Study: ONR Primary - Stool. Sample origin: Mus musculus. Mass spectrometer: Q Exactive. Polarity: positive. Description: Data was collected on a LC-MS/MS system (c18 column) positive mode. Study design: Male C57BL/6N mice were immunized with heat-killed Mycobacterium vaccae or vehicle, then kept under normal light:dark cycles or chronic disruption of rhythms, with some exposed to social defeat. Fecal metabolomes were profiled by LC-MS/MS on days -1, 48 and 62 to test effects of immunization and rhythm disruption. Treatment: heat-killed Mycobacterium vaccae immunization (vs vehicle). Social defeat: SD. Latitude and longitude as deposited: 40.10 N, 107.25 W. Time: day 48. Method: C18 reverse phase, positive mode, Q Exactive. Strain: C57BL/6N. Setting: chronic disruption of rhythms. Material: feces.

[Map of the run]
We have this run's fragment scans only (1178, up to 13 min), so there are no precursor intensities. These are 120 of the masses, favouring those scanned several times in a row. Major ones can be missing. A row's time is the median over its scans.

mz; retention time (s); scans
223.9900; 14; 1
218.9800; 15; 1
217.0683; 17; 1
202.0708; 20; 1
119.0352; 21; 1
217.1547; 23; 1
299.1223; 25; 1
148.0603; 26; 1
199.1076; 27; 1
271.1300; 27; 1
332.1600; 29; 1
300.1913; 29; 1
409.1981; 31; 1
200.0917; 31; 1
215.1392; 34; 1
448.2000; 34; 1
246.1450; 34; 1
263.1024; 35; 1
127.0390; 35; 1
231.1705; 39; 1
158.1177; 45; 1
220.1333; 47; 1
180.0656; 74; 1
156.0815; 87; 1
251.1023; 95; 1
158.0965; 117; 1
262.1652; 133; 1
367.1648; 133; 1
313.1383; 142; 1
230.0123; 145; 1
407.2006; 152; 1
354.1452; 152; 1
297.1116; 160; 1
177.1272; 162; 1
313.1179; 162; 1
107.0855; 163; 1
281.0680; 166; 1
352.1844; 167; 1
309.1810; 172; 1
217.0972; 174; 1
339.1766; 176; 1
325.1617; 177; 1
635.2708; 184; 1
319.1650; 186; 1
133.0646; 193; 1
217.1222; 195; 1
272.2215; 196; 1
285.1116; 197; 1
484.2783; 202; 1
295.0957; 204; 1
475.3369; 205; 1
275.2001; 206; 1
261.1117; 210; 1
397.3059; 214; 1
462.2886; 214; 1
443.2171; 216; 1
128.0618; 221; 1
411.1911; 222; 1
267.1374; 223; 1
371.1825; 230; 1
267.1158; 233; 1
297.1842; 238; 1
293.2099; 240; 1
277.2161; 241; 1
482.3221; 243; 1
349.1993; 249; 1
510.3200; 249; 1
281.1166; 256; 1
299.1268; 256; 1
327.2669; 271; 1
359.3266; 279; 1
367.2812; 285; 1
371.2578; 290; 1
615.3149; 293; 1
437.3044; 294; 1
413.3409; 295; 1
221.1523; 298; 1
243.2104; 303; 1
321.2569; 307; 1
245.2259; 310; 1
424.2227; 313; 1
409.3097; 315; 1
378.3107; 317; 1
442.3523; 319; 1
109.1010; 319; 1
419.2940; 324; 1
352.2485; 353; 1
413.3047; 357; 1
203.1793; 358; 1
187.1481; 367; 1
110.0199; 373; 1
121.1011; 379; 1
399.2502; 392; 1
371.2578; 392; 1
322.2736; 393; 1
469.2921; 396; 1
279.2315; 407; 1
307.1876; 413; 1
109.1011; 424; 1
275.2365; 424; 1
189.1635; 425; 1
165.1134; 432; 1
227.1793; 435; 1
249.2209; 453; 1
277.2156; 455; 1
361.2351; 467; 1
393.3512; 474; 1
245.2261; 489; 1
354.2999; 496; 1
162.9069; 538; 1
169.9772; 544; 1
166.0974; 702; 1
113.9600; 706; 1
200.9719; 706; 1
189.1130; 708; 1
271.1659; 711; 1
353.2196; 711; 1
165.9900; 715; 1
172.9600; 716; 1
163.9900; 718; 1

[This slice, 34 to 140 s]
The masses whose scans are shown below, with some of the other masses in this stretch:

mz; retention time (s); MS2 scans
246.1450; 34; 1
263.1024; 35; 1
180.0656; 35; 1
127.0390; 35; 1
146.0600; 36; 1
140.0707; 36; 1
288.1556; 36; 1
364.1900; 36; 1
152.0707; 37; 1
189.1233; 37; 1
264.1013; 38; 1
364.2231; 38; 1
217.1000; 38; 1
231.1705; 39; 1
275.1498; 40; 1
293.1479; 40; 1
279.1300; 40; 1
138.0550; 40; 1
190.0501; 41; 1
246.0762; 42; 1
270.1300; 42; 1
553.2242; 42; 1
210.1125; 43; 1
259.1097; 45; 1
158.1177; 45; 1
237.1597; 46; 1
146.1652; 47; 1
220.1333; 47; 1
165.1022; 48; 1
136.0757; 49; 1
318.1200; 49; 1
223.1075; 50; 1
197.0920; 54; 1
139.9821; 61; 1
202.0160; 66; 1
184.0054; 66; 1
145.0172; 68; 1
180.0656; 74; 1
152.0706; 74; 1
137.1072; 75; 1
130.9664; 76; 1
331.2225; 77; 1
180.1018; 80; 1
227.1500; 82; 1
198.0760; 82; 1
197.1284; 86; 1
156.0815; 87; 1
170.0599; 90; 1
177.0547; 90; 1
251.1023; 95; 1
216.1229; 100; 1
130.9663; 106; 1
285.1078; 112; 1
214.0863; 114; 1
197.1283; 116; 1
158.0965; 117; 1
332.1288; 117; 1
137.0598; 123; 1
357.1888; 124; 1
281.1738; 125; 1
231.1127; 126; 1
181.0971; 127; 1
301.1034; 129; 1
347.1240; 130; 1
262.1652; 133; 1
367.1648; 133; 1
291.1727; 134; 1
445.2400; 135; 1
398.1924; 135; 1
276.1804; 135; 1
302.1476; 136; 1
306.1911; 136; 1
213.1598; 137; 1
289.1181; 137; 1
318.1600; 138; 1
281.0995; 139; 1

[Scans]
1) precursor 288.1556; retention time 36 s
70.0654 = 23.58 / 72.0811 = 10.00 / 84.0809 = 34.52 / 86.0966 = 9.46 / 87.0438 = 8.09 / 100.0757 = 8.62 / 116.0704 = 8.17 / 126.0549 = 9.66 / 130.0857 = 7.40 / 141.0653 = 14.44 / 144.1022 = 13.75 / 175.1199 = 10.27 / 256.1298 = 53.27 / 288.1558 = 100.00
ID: Ion formula C12H22N3O5+; adduct and structure open.
Peak formulas, by exact mass: m/z 288.1558 C12H22N3O5+ (precursor); m/z 256.1298 C11H18N3O4+ loss of CH4O; m/z 144.1022 C7H14NO2+ loss of C5H8N2O3; m/z 141.0653 C6H9N2O2+ loss of C6H13NO3; m/z 130.0857 C6H12NO2+ loss of C6H10N2O3; m/z 126.0549 C6H8NO2+ loss of C6H14N2O3; m/z 116.0704 C5H10NO2+ loss of C7H12N2O3; m/z 100.0757 C5H10NO+ loss of C7H12N2O4; m/z 87.0438 C4H7O2+; m/z 86.0966 C5H12N+; m/z 84.0809 C5H10N+; m/z 72.0811 C4H10N+; m/z 70.0654 C4H8N+

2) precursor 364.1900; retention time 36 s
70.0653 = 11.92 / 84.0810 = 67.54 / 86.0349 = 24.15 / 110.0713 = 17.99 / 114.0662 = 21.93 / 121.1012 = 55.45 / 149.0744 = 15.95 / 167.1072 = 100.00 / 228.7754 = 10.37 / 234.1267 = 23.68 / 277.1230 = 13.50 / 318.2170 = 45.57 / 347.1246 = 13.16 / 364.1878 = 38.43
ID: Small ions: 167.1072 C10H15O2+, 121.1012 C9H13+, 114.0662 C4H8N3O+, 110.0713 C5H8N3+, 84.0810 C5H10N+, 70.0653 C4H8N+. Candidate ion formulas, none certain: C15H30N3O5S+ 0.15. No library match.

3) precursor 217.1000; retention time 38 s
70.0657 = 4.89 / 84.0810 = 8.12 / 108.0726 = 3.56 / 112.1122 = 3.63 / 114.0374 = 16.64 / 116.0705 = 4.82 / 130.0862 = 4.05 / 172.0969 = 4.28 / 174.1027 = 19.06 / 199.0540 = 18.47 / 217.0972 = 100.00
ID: Small ions: 130.0862 C6H12NO2+, 116.0705 C5H10NO2+, 112.1122 C7H14N+, 84.0810 C5H10N+, 70.0657 C4H8N+. No confident formula. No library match.

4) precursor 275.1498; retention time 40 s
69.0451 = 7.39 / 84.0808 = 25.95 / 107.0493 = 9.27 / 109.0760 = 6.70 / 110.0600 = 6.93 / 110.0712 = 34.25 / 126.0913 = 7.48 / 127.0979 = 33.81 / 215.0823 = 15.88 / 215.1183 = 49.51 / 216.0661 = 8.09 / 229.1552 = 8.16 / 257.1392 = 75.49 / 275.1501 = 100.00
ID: Ion formula C14H19N4O2+; adduct and structure open.
Peak formulas, by exact mass: m/z 275.1501 C14H19N4O2+ (precursor); m/z 257.1392 C14H17N4O+ loss of H2O; m/z 215.1183 C13H15N2O+ loss of CH4N2O; m/z 215.0823 C12H11N2O2+ loss of C2H8N2; m/z 127.0979 C5H11N4+ loss of C9H8O2; m/z 126.0913 C7H12NO+ loss of C7H7N3O; m/z 110.0712 C5H8N3+ loss of C9H11NO2; m/z 110.0600 C6H8NO+ loss of C8H11N3O; m/z 109.0760 C6H9N2+ loss of C8H10N2O2; m/z 107.0493 C7H7O+ loss of C7H12N4O; m/z 84.0808 C5H10N+ loss of C9H9N3O2; m/z 69.0451 C3H5N2+

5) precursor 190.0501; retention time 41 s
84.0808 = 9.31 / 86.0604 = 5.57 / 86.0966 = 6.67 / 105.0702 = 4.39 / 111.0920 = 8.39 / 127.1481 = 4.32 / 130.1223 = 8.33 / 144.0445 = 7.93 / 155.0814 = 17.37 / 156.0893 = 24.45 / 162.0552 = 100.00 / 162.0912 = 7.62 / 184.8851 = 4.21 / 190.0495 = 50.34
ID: C10H8NO3+; most likely C10H7NO3 as [M+H]+. No structure assigned.
Peak formulas, by exact mass: m/z 190.0495 C10H8NO3+ (precursor); m/z 162.0552 C9H8NO2+ loss of CO; m/z 144.0445 C9H6NO+ loss of CH2O2
Chance of each structure for C10H7NO3 [M+H]+: 23% Kynurenic acid, O=C(O)c1cc(=O)c2ccccc2[nH]1; 12% 8-hydroxy-2-quinolinecarboxylic acid, O=C(O)c1ccc2cccc(O)c2n1; 65% other

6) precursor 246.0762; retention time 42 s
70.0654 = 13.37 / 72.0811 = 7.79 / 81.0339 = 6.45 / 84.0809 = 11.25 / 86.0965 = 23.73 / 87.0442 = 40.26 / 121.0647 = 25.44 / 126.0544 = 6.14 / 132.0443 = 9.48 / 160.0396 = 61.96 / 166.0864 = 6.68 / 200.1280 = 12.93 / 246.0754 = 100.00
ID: Tentative composition C13H12NO4+. Another ion of the same compound would help confirm this.
Peak formulas, by exact mass: m/z 246.0754 C13H12NO4+ (precursor); m/z 160.0396 C9H6NO2+ loss of C4H6O2; m/z 132.0443 C8H6NO+ loss of C5H6O3; m/z 126.0544 C6H8NO2+ loss of C7H4O2; m/z 121.0647 C8H9O+ loss of C5H3NO3; m/z 87.0442 C4H7O2+ loss of C9H5NO2; m/z 81.0339 C5H5O+ loss of C8H7NO3

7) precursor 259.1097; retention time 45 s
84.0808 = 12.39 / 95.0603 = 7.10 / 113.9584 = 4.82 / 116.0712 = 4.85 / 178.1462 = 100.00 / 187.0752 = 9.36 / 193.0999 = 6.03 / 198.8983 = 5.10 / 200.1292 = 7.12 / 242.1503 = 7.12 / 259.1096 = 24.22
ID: Small ions: 95.0603 C5H7N2+, 84.0808 C5H10N+. Candidate ion formulas, none certain: C11H19N2O3S+ 0.20. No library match.

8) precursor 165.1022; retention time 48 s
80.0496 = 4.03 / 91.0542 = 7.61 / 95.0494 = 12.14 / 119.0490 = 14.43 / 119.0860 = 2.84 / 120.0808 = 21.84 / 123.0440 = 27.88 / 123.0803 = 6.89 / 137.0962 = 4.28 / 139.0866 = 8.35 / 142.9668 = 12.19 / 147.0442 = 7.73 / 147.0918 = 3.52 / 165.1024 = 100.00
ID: Ion formula C9H13N2O+; adduct and structure open.
Peak formulas, by exact mass: m/z 165.1024 C9H13N2O+ (precursor); m/z 147.0918 C9H11N2+ loss of H2O; m/z 139.0866 C7H11N2O+ loss of C2H2; m/z 123.0803 C8H11O+ loss of CH2N2; m/z 120.0808 C8H10N+ loss of CH3NO; m/z 119.0490 C8H7O+ loss of CH6N2; m/z 95.0494 C6H7O+ loss of C3H6N2; m/z 91.0542 C7H7+ loss of C2H6N2O; m/z 80.0496 C5H6N+ loss of C4H7NO
Chance of each structure for C9H12N2O [M+H]+: 35% NC(=O)C(N)Cc1ccccc1; 65% other

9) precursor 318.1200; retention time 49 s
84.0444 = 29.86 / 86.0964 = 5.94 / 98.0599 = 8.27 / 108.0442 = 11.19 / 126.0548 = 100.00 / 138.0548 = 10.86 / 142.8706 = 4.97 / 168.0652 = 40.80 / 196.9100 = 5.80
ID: Ion formula C13H20NO8+; adduct and structure open.
Peak formulas, by exact mass: m/z 168.0652 C8H10NO3+ loss of C5H10O5; m/z 138.0548 C7H8NO2+ loss of C6H12O6; m/z 126.0548 C6H8NO2+ loss of C7H12O6; m/z 108.0442 C6H6NO+; m/z 98.0599 C5H8NO+; m/z 86.0964 C5H12N+; m/z 84.0444 C4H6NO+

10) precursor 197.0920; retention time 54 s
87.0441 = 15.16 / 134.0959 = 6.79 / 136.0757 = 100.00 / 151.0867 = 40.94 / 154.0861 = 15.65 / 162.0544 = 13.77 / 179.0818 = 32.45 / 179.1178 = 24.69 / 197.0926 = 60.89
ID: Ion formula C9H13N2O3+; adduct and structure open.
Peak formulas, by exact mass: m/z 197.0926 C9H13N2O3+ (precursor); m/z 179.0818 C9H11N2O2+ loss of H2O; m/z 162.0544 C9H8NO2+ loss of H2O + NH3; m/z 154.0861 C8H12NO2+ loss of HNCO; m/z 151.0867 C8H11N2O+ loss of CH2O2; m/z 136.0757 C8H10NO+ loss of CH3NO2; m/z 87.0441 C4H7O2+ loss of C5H6N2O

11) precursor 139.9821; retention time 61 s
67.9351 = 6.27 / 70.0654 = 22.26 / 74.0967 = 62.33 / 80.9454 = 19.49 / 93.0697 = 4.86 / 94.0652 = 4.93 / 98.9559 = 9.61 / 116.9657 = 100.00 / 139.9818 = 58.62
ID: Likely inorganic or metal-containing ion. This scan alone may not settle the call.

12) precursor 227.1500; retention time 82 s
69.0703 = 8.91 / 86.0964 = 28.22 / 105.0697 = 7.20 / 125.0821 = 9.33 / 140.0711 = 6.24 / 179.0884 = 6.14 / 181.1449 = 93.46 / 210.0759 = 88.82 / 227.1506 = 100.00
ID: C10H19N4O2+; most likely C10H18N4O2 as [M+H]+. No structure assigned. Likely class: Carboxylic acids and derivatives.
Peak formulas, by exact mass: m/z 227.1506 C10H19N4O2+ (precursor); m/z 181.1449 C9H17N4+ loss of CH2O2; m/z 140.0711 C7H10NO2+ loss of C3H9N3; m/z 125.0821 C5H9N4+ loss of C5H10O2; m/z 105.0697 C8H9+ loss of C2H10N4O2; m/z 86.0964 C5H12N+ loss of C5H7N3O2; m/z 69.0703 C5H9+ loss of C5H10N4O2
Chance of each structure for C10H18N4O2 [M+H]+: 32% CC(C)CC(NCc1cn(C)nn1)C(=O)O; 3% CC(C)CC(NCc1ncnn1C)C(=O)O; 65% other

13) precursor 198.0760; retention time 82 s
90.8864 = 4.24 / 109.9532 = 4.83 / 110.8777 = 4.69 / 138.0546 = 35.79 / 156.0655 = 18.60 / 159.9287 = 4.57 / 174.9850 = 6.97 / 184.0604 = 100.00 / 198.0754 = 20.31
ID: C9H12NO4+; most likely C9H11NO4 as [M+H]+. No structure assigned. Likely class: Pyridines and derivatives.
Peak formulas, by exact mass: m/z 198.0754 C9H12NO4+ (precursor); m/z 184.0604 C8H10NO4+ loss of CH2; m/z 156.0655 C7H10NO3+ loss of C2H2O; m/z 138.0546 C7H8NO2+ loss of C2H4O2
Chance of each structure for C9H11NO4 [M+H]+: 12% methyl 3,4-dimethoxypyridine-2-carboxylate, COC(=O)c1nccc(OC)c1OC; 3% methyl 5,6-dimethoxypyridine-2-carboxylate, COC(=O)c1ccc(OC)c(OC)n1; 85% other

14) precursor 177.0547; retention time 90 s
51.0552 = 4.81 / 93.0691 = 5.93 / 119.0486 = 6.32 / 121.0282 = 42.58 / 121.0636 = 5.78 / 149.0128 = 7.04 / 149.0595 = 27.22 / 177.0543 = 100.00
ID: Ion formula C10H9O3+; adduct and structure open.
Peak formulas, by exact mass: m/z 177.0543 C10H9O3+ (precursor); m/z 149.0595 C9H9O2+ loss of CO; m/z 121.0282 C7H5O2+ loss of C3H4O; m/z 119.0486 C8H7O+ loss of C2H2O2; m/z 93.0691 C7H9+ loss of C3O3
Chance of each structure for C10H10O4 [M+H-H2O]+: 16% 4-(4-hydroxyphenyl)-4-oxobutanoic acid, O=C(O)CCC(=O)c1ccc(O)cc1; 84% other

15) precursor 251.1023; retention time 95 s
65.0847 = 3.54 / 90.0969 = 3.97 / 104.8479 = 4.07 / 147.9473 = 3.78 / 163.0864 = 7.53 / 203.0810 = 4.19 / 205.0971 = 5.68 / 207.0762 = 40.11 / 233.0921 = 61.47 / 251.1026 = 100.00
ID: Ion formula C12H15N2O4+; adduct and structure open.
Peak formulas, by exact mass: m/z 251.1026 C12H15N2O4+ (precursor); m/z 233.0921 C12H13N2O3+ loss of H2O; m/z 207.0762 C10H11N2O3+ loss of C2H4O; m/z 205.0971 C11H13N2O2+ loss of CH2O2; m/z 203.0810 C11H11N2O2+ loss of CH4O2; m/z 163.0864 C9H11N2O+ loss of C3H4O3

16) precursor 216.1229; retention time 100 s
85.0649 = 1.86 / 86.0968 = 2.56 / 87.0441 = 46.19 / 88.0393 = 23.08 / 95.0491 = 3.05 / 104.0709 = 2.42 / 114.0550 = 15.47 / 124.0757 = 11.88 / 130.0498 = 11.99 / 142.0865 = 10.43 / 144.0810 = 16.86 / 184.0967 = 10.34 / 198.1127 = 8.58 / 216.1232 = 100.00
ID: Ion formula C10H18NO4+; adduct and structure open. Likely class: Carboxylic acids and derivatives.
Peak formulas, by exact mass: m/z 216.1232 C10H18NO4+ (precursor); m/z 198.1127 C10H16NO3+ loss of H2O; m/z 184.0967 C9H14NO3+ loss of CH4O; m/z 144.0810 C10H10N+; m/z 142.0865 C7H12NO2+ loss of C3H6O2; m/z 130.0498 C5H8NO3+ loss of C5H10O; m/z 124.0757 C7H10NO+ loss of C3H8O3; m/z 114.0550 C5H8NO2+ loss of C5H10O2; m/z 104.0709 C4H10NO2+ loss of C6H8O2; m/z 95.0491 C6H7O+ loss of C4H11NO3; m/z 88.0393 C3H6NO2+ loss of C7H12O2; m/z 87.0441 C4H7O2+ loss of C6H11NO2; m/z 86.0968 C5H12N+ loss of C5H6O4; m/z 85.0649 C5H9O+ loss of C5H9NO3

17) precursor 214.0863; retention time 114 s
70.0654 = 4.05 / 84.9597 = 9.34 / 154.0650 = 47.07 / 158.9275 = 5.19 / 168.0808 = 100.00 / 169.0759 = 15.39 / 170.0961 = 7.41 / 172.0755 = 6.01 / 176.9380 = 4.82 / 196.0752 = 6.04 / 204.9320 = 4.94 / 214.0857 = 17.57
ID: C13H12NO2+; most likely C13H11NO2 as [M+H]+. No structure assigned.
Peak formulas, by exact mass: m/z 214.0857 C13H12NO2+ (precursor); m/z 196.0752 C13H10NO+ loss of H2O; m/z 172.0755 C11H10NO+ loss of C2H2O; m/z 170.0961 C12H12N+ loss of CO2; m/z 168.0808 C12H10N+ loss of CH2O2; m/z 154.0650 C11H8N+ loss of C2H4O2

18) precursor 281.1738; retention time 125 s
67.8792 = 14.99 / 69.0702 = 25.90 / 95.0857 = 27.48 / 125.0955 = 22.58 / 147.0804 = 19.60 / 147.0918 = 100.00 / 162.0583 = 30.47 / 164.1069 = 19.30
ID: Small ions: 147.0918 C9H11N2+, 95.0857 C7H11+, 69.0702 C5H9+. No confident formula. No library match.

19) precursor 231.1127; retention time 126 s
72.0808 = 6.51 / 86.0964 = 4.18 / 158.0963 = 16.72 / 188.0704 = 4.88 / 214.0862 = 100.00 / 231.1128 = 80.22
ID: C13H15N2O2+; most likely C13H14N2O2 as [M+H]+. No structure assigned.
Peak formulas, by exact mass: m/z 231.1128 C13H15N2O2+ (precursor); m/z 214.0862 C13H12NO2+ loss of NH3; m/z 188.0704 C11H10NO2+ loss of C2H5N; m/z 158.0963 C11H12N+ loss of C2H3NO2; m/z 72.0808 C4H10N+ loss of C9H5NO2

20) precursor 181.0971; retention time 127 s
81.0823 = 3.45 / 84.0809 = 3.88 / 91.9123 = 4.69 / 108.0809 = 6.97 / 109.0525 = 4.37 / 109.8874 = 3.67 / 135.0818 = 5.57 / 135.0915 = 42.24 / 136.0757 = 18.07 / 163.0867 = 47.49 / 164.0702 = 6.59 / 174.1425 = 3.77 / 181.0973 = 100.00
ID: Ion formula C9H13N2O2+; adduct and structure open.
Peak formulas, by exact mass: m/z 181.0973 C9H13N2O2+ (precursor); m/z 164.0702 C9H10NO2+ loss of NH3; m/z 163.0867 C9H11N2O+ loss of H2O; m/z 136.0757 C8H10NO+ loss of CH3NO; m/z 135.0915 C8H11N2+ loss of CH2O2; m/z 108.0809 C7H10N+ loss of C2H3NO2; m/z 84.0809 C5H10N+ loss of C4H3NO2

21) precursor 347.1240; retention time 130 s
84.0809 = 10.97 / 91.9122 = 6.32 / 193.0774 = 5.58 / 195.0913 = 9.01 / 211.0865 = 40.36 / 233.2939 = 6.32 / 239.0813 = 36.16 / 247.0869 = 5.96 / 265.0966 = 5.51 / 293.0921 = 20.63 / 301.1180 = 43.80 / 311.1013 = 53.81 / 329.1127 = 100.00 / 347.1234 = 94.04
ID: C17H19N2O6+; most likely C17H18N2O6 as [M+H]+. No structure assigned. Likely class: Harmala alkaloids.
Peak formulas, by exact mass: m/z 347.1234 C17H19N2O6+ (precursor); m/z 329.1127 C17H17N2O5+ loss of H2O; m/z 311.1013 C17H15N2O4+ loss of 2 H2O; m/z 301.1180 C16H17N2O4+ loss of CH2O2; m/z 293.0921 C17H13N2O3+ loss of 3 H2O; m/z 265.0966 C16H13N2O2+; m/z 247.0869 C16H11N2O+; m/z 239.0813 C14H11N2O2+ loss of C3H8O4; m/z 211.0865 C13H11N2O+ loss of C4H8O5; m/z 195.0913 C13H11N2+ loss of C4H8O6; m/z 84.0809 C5H10N+
Chance of each structure for C17H18N2O6 [M+H]+: 13% O=C(O)c1cc2c([nH]c3ccccc32)c(C(O)CC(O)C(O)CO)n1 (in silico); 4% O=C(O)C(O)CC(O)C(O)C(O)c1nccc2c1[nH]c1ccccc12 (in silico); 83% other

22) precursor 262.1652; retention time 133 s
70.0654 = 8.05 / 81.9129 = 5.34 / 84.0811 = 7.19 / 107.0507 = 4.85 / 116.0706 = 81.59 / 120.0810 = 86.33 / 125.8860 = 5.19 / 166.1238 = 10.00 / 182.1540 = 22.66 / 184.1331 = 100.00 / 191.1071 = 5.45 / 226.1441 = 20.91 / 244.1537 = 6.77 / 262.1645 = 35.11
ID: C12H24NO5+; most likely C12H23NO5 as [M+H]+. No structure assigned.
Peak formulas, by exact mass: m/z 262.1645 C12H24NO5+ (precursor); m/z 244.1537 C12H22NO4+ loss of H2O; m/z 226.1441 C12H20NO3+ loss of 2 H2O; m/z 191.1071 C12H15O2+; m/z 184.1331 C10H18NO2+ loss of C2H6O3; m/z 182.1540 C11H20NO+ loss of CH4O4; m/z 120.0810 C8H10N+; m/z 116.0706 C5H10NO2+ loss of C7H14O3; m/z 84.0811 C5H10N+ loss of C7H14O5; m/z 70.0654 C4H8N+ loss of C8H16O5

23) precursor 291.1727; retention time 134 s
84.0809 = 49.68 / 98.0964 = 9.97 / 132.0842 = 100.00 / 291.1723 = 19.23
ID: C13H27N2O3S+; most likely C13H26N2O3S as [M+H]+. No structure assigned.
Peak formulas, by exact mass: m/z 291.1723 C13H27N2O3S+ (precursor); m/z 132.0842 C6H14NS+ loss of C7H13NO3; m/z 98.0964 C6H12N+ loss of C7H15NO3S; m/z 84.0809 C5H10N+

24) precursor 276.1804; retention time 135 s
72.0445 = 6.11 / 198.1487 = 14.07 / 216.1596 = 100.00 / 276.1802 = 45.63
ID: C13H26NO5+; most likely C13H25NO5 as [M+H]+. No structure assigned.
Peak formulas, by exact mass: m/z 276.1802 C13H26NO5+ (precursor); m/z 216.1596 C11H22NO3+ loss of C2H4O2; m/z 198.1487 C11H20NO2+ loss of C2H6O3; m/z 72.0445 C3H6NO+

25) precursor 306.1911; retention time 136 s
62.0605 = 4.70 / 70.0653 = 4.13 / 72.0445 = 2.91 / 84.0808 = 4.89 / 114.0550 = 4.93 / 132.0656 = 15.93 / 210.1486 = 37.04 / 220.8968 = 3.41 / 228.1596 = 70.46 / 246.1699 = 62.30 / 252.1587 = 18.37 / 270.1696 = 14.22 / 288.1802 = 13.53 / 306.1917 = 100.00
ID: C14H28NO6+; most likely C14H27NO6 as [M+H]+. No structure assigned.
Peak formulas, by exact mass: m/z 306.1917 C14H28NO6+ (precursor); m/z 288.1802 C14H26NO5+ loss of H2O; m/z 270.1696 C14H24NO4+ loss of 2 H2O; m/z 252.1587 C14H22NO3+ loss of 3 H2O; m/z 246.1699 C12H24NO4+ loss of C2H4O2; m/z 228.1596 C12H22NO3+ loss of C2H6O3; m/z 210.1486 C12H20NO2+; m/z 132.0656 C5H10NO3+ loss of C9H18O3; m/z 114.0550 C5H8NO2+ loss of C9H20O4; m/z 84.0808 C5H10N+; m/z 72.0445 C3H6NO+; m/z 70.0653 C4H8N+; m/z 62.0605 C2H8NO+

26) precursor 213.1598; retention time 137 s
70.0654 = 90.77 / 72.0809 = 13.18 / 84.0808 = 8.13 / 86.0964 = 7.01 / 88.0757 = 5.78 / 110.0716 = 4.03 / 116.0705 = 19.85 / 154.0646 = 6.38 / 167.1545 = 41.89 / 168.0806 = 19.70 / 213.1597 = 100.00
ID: Ion formula C11H21N2O2+; adduct and structure open. Likely class: Carboxylic acids and derivatives.
Peak formulas, by exact mass: m/z 213.1597 C11H21N2O2+ (precursor); m/z 167.1545 C10H19N2+ loss of CH2O2; m/z 116.0705 C5H10NO2+ loss of C6H11N; m/z 88.0757 C4H10NO+ loss of C7H11NO; m/z 86.0964 C5H12N+ loss of C6H9NO2; m/z 84.0808 C5H10N+ loss of C6H11NO2; m/z 72.0809 C4H10N+ loss of C7H11NO2; m/z 70.0654 C4H8N+ loss of C7H13NO2

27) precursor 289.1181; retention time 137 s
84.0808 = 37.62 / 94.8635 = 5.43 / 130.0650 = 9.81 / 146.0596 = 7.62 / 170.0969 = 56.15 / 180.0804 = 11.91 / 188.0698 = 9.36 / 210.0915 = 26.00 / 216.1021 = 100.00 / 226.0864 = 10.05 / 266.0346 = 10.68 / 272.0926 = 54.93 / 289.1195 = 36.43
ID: Ion formula C15H17N2O4+; adduct and structure open.
Peak formulas, by exact mass: m/z 289.1195 C15H17N2O4+ (precursor); m/z 272.0926 C15H14NO4+ loss of NH3; m/z 226.0864 C14H12NO2+ loss of CH5NO2; m/z 216.1021 C13H14NO2+ loss of C2H3NO2; m/z 210.0915 C14H12NO+ loss of CH5NO3; m/z 188.0698 C11H10NO2+ loss of C4H7NO2; m/z 180.0804 C13H10N+ loss of C2H7NO4; m/z 170.0969 C12H12N+ loss of C3H5NO4; m/z 146.0596 C9H8NO+ loss of C6H9NO3; m/z 130.0650 C9H8N+ loss of C6H9NO4; m/z 84.0808 C5H10N+

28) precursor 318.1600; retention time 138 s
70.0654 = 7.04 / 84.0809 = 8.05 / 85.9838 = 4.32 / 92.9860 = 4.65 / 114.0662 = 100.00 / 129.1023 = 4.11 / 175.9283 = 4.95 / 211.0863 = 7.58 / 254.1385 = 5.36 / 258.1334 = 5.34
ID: Candidate ion formulas, none certain: C20H20N3O+ 0.74. The first would be C20H19N3O as [M+H]+. Assuming C20H20N3O+: assigned ions: 211.0863 C13H11N2O+, 129.1023 C6H13N2O+, 114.0662 C4H8N3O+, 84.0809 C5H10N+, 70.0654 C4H8N+. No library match.

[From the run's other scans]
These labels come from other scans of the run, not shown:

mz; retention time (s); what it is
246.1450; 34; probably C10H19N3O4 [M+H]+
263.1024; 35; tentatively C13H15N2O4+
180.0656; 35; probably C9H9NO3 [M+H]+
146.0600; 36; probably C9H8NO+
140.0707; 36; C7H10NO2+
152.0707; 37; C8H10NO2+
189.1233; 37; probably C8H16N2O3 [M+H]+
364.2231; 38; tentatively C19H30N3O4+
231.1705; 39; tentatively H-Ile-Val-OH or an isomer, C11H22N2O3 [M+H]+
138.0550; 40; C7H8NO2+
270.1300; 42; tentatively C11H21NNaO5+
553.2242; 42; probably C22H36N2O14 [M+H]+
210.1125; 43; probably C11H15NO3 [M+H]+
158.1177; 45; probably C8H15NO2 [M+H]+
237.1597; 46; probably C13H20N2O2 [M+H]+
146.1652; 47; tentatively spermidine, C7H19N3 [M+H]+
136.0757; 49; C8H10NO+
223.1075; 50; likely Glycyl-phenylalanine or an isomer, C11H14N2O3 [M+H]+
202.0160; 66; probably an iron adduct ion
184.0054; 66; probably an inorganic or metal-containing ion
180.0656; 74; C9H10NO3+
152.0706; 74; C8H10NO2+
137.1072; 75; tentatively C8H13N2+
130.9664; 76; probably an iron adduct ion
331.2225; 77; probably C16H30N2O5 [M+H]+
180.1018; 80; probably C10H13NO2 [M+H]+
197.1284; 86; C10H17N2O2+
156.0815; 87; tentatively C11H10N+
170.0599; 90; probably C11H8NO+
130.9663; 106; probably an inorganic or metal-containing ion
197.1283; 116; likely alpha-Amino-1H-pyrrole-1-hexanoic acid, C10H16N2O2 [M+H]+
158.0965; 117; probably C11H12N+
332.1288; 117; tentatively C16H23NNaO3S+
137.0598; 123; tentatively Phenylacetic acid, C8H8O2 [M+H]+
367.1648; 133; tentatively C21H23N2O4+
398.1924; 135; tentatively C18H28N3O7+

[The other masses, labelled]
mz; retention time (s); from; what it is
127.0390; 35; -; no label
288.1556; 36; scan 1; C12H22N3O5+
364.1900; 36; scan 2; no label
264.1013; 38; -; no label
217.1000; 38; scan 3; no label
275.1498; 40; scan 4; C14H19N4O2+
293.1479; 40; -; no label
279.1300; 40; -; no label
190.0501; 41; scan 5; probably C10H7NO3 [M+H]+
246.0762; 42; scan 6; tentatively C13H12NO4+
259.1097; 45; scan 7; no label
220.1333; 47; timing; probably [M+H-NH3]+ of the molecule that gives 237.1597 (C13H20N2O2)
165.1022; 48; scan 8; C9H13N2O+
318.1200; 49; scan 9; C13H20NO8+
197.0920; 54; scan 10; C9H13N2O3+
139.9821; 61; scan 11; probably an inorganic or metal-containing ion
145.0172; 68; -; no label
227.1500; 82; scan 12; probably C10H18N4O2 [M+H]+
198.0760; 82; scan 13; probably C9H11NO4 [M+H]+
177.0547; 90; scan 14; C10H9O3+
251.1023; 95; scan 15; C12H15N2O4+
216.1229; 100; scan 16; C10H18NO4+
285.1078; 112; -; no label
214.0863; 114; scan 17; probably C13H11NO2 [M+H]+
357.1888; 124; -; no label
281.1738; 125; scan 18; no label
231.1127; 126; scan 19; probably C13H14N2O2 [M+H]+
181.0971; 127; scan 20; C9H13N2O2+
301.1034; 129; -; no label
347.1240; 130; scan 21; probably C17H18N2O6 [M+H]+
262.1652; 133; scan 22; probably C12H23NO5 [M+H]+
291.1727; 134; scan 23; probably C13H26N2O3S [M+H]+
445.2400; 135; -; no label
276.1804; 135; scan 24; probably C13H25NO5 [M+H]+
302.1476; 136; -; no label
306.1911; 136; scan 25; probably C14H27NO6 [M+H]+
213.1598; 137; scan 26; C11H21N2O2+
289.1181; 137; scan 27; C15H17N2O4+
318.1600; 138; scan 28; no label
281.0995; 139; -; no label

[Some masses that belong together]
- At 46 s, 2 masses probably come from one molecule, C13H20N2O2: 237.1597 [M+H]+ and 220.1333 [M+H-NH3]+.